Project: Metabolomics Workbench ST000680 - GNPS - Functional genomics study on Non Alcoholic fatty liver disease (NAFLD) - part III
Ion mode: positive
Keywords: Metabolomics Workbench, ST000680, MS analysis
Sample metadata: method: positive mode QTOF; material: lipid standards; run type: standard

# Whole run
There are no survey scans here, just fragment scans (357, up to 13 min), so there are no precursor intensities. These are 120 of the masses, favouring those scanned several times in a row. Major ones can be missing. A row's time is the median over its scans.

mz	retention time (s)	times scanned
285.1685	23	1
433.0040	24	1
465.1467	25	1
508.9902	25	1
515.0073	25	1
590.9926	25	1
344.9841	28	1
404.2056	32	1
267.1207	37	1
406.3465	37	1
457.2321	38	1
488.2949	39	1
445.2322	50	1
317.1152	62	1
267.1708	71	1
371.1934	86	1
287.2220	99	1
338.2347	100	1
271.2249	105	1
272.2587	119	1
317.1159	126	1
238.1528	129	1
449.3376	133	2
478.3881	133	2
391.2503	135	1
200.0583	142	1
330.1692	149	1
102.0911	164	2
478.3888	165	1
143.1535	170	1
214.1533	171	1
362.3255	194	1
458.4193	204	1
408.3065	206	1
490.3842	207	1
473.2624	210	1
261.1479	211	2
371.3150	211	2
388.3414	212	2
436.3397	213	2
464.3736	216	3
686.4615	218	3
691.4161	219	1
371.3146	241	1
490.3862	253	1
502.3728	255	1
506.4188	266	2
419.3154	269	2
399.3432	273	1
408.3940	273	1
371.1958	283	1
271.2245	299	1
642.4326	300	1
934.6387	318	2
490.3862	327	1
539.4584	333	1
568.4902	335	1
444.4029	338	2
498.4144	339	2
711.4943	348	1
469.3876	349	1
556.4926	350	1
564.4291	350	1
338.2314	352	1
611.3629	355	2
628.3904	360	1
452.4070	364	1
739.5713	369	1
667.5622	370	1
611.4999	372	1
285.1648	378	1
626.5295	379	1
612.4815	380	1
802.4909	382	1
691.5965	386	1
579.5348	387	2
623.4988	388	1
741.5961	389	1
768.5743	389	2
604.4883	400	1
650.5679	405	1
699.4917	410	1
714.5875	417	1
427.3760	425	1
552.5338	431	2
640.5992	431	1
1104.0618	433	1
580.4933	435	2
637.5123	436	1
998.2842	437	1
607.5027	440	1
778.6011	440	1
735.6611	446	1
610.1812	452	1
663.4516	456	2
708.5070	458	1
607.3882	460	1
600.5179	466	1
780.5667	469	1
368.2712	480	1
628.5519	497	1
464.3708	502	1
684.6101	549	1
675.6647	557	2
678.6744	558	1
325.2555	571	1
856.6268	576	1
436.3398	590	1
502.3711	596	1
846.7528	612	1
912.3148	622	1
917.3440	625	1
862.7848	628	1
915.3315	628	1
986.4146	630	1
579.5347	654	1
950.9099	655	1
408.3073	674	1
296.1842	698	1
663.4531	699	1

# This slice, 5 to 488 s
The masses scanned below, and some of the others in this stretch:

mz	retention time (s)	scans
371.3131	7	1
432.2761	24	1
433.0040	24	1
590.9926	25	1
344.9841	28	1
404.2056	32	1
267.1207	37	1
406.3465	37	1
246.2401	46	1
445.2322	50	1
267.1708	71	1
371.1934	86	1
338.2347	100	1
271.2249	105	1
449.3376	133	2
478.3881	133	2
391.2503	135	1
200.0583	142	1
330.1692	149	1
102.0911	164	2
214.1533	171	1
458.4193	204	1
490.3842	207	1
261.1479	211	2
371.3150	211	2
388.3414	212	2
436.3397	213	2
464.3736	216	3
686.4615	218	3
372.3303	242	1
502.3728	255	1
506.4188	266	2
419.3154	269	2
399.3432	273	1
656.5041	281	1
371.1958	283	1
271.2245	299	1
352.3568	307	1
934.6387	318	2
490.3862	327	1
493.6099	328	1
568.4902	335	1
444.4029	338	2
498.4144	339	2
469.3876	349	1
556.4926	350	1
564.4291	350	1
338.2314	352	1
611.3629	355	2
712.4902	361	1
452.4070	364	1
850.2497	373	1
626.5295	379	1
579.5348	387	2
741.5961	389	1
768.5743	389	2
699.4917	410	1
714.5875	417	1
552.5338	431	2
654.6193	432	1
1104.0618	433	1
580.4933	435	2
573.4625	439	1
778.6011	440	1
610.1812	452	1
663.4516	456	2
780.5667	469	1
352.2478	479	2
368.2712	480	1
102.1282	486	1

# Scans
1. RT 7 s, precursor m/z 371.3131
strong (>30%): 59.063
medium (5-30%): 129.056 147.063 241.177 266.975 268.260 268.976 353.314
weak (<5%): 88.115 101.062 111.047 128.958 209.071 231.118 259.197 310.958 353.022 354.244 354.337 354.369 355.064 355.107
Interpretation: Ion formula probably C22H43O4+. The call may need more than this one scan.

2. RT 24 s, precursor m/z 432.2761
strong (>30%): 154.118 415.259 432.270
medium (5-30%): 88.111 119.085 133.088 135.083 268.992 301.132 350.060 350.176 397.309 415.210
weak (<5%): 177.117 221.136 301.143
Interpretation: Small ions: 119.085 C9H11+, 88.111 C5H14N+.

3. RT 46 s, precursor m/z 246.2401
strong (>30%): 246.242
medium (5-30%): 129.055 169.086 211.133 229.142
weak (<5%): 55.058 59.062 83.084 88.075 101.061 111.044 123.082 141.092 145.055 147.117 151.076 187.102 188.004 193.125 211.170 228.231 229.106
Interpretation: Unassigned.

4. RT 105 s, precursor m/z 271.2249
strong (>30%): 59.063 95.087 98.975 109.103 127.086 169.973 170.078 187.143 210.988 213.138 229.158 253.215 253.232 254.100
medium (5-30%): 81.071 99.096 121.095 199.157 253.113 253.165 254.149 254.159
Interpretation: Mass differences fit H2O to 253.215.

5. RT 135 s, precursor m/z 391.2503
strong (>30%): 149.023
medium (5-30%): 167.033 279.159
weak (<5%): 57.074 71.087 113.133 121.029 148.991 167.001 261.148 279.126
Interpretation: Ion formula probably C20H39O5S+. The call may need more than this one scan.

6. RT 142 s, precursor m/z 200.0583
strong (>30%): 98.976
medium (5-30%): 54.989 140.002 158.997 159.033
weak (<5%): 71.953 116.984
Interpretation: Probably not a sample metabolite as such: calcium adduct ion, CaC7H14NO3+. Confidence 0.58.

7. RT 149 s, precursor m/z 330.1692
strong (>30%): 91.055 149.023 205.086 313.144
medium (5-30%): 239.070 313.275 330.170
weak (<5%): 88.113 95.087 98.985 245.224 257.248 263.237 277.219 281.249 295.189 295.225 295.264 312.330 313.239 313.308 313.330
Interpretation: Ion formula probably C19H24NO4+. Another ion of the same compound would help confirm this. Confidence 0.81.
Assigned peaks:
  149.023 C8H5O3+
  205.086 C12H13O3+
  313.144 C19H21O4+ loss of NH3
  330.170 precursor

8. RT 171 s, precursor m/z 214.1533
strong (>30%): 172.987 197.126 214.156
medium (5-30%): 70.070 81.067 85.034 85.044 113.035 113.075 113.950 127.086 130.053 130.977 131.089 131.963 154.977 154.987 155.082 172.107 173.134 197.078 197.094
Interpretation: Ion formula probably C10H20N3O2+. The call may need more than this one scan.

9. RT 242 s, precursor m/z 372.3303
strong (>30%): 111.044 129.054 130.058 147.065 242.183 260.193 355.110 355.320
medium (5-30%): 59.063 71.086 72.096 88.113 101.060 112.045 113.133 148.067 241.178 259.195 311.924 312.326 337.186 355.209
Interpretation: Small ions: 113.133 C8H17+, 111.044 C6H7O2+, 88.113 C5H14N+, 71.086 C5H11+.

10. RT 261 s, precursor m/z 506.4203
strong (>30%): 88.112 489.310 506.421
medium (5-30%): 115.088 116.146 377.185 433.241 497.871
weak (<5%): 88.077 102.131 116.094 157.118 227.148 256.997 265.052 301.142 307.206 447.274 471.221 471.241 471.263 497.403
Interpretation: Small ions: 115.088 C5H11N2O+, 88.112 C5H14N+.

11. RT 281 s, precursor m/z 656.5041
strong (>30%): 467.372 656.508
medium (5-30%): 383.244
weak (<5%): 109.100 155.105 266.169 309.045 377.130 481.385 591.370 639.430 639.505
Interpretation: Ion formula probably C37H70NO8+.
Assigned peaks:
  383.244 C21H35O6+
  467.372 C28H51O5+
  656.508 precursor

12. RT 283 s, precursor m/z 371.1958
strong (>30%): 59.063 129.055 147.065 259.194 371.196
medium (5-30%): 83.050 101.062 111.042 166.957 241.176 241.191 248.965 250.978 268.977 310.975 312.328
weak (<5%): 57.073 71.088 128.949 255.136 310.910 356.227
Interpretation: Small ions: 129.055 C6H9O3+, 83.050 C5H7O+.

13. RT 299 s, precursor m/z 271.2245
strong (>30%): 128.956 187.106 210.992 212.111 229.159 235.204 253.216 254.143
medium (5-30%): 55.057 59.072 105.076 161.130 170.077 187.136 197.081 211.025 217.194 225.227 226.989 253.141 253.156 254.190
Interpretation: Mass differences fit 2 H2O to 235.204, 3 H2O to 217.194.

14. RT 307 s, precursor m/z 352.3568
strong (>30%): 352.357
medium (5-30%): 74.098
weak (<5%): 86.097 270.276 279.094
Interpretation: Ion formula probably C23H46NO+. This scan alone may not settle the call.

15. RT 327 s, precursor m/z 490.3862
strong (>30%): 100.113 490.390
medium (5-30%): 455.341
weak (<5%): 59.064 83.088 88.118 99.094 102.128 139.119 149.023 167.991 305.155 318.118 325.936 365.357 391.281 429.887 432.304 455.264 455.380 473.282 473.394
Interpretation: Small ions: 100.113 C6H14N+. Ranked ion formulas (unconfirmed): C30H52NO4+, score 0.13.

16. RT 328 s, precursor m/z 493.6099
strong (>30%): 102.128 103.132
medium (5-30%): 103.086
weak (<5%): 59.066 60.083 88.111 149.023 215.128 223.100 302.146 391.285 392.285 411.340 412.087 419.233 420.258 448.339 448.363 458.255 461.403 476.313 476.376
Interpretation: Small ions: 103.086 C4H11N2O+, 102.128 C6H16N+.

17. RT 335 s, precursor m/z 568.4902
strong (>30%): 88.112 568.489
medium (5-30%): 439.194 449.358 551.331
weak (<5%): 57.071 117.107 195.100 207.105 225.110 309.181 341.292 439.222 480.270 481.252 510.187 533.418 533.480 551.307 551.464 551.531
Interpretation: Small ions: 88.112 C5H14N+. Ranked ion formulas (unconfirmed): C34H66NO5+, score 0.23.

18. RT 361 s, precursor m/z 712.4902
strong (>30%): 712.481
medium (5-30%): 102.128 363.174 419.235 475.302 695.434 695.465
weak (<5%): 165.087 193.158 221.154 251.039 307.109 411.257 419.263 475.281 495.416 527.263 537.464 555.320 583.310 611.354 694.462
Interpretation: Mass differences fit NH3 to 695.465. Small ions: 102.128 C6H16N+.

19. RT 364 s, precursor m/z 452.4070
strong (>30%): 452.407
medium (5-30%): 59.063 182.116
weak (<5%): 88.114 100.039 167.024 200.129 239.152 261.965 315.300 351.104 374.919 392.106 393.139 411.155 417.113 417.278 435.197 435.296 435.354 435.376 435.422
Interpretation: Ion formula probably C28H54NO3+. This scan alone may not settle the call.

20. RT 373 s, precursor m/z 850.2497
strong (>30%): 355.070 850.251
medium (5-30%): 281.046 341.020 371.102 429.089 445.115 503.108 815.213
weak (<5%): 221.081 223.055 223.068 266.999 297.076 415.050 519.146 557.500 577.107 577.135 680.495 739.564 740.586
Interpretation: Reads as siloxane background ion. Confidence 0.95.

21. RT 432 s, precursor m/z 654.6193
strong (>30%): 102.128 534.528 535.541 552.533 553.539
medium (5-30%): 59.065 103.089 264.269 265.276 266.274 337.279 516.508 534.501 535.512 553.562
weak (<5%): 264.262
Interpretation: Reads as inorganic or metal-containing ion. Confidence 0.80.

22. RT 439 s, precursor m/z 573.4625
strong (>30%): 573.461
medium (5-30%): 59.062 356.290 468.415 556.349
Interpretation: Ion formula probably C35H66KO3+. Another ion of the same compound would help confirm this.

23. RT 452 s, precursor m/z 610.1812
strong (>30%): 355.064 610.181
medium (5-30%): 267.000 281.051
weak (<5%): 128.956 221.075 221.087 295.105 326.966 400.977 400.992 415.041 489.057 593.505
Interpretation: Reads as siloxane background ion. Confidence 0.95.

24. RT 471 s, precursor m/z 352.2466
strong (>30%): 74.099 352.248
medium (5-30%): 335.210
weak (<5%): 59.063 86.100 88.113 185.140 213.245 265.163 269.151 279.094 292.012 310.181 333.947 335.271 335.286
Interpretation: Ion formula C20H34NO4+; adduct and structure open. This scan alone may not settle the call.

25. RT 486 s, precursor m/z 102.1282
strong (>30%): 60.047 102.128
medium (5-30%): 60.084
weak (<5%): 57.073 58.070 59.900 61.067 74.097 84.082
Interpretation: Ion formula probably C6H16N+.

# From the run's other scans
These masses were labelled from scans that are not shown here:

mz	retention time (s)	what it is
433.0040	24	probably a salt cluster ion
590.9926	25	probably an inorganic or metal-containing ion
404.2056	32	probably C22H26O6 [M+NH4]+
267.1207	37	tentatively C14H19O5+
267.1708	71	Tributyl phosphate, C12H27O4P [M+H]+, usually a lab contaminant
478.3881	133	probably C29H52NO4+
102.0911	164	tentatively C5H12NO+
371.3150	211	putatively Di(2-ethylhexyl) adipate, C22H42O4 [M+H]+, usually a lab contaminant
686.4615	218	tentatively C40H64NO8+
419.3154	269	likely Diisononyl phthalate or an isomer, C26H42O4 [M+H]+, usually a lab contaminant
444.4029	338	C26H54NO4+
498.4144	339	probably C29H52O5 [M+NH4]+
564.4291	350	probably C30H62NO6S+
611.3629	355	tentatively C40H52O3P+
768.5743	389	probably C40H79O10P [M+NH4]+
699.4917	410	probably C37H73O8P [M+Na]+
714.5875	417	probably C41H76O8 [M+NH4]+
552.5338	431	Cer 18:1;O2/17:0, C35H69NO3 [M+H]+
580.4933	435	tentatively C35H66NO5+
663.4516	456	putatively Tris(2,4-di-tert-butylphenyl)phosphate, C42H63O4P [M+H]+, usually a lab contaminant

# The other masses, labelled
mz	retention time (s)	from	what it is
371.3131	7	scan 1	tentatively C22H43O4+
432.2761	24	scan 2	unlabelled
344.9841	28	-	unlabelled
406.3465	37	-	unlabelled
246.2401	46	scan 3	unlabelled
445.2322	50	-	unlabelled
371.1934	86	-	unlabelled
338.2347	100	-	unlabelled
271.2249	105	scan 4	unlabelled
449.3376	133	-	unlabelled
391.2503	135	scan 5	tentatively C20H39O5S+
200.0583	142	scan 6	probably a calcium adduct ion
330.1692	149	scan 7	tentatively C19H24NO4+
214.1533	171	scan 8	tentatively C10H20N3O2+
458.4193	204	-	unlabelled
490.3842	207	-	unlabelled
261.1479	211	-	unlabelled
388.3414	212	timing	probably [M+NH4]+ of the molecule that gives 371.3150 (putatively Di(2-ethylhexyl) adipate), usually a lab contaminant
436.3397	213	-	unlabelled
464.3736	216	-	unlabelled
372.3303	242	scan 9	unlabelled
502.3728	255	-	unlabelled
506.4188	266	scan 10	unlabelled
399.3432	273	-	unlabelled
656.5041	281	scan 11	tentatively C37H70NO8+
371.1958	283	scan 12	unlabelled
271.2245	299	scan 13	unlabelled
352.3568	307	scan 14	tentatively C23H46NO+
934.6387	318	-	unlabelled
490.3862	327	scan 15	unlabelled
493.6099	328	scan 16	unlabelled
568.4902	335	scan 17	unlabelled
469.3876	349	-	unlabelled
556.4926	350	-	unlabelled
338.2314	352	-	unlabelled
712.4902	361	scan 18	unlabelled
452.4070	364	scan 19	tentatively C28H54NO3+
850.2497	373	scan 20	probably a siloxane background ion
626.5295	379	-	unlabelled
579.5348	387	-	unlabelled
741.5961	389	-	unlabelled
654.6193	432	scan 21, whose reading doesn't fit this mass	unlabelled
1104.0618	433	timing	probably [2M+H]+ of the molecule that gives 552.5338 (Cer 18:1;O2/17:0)
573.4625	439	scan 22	tentatively C35H66KO3+
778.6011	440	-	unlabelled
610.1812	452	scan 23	probably a siloxane background ion
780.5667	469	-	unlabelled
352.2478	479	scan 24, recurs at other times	probably C20H34NO4+ (perhaps background, or a peak's tail)
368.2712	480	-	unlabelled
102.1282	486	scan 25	tentatively C6H16N+

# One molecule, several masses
- At 211 s, 2 masses probably come from one molecule, putatively Di(2-ethylhexyl) adipate (C22H42O4), usually a lab contaminant: 371.3150 [M+H]+ and 388.3414 [M+NH4]+.
- At 431 s, 2 masses probably come from one molecule, Cer 18:1;O2/17:0 (C35H69NO3): 552.5338 [M+H]+ and 1104.0618 [2M+H]+.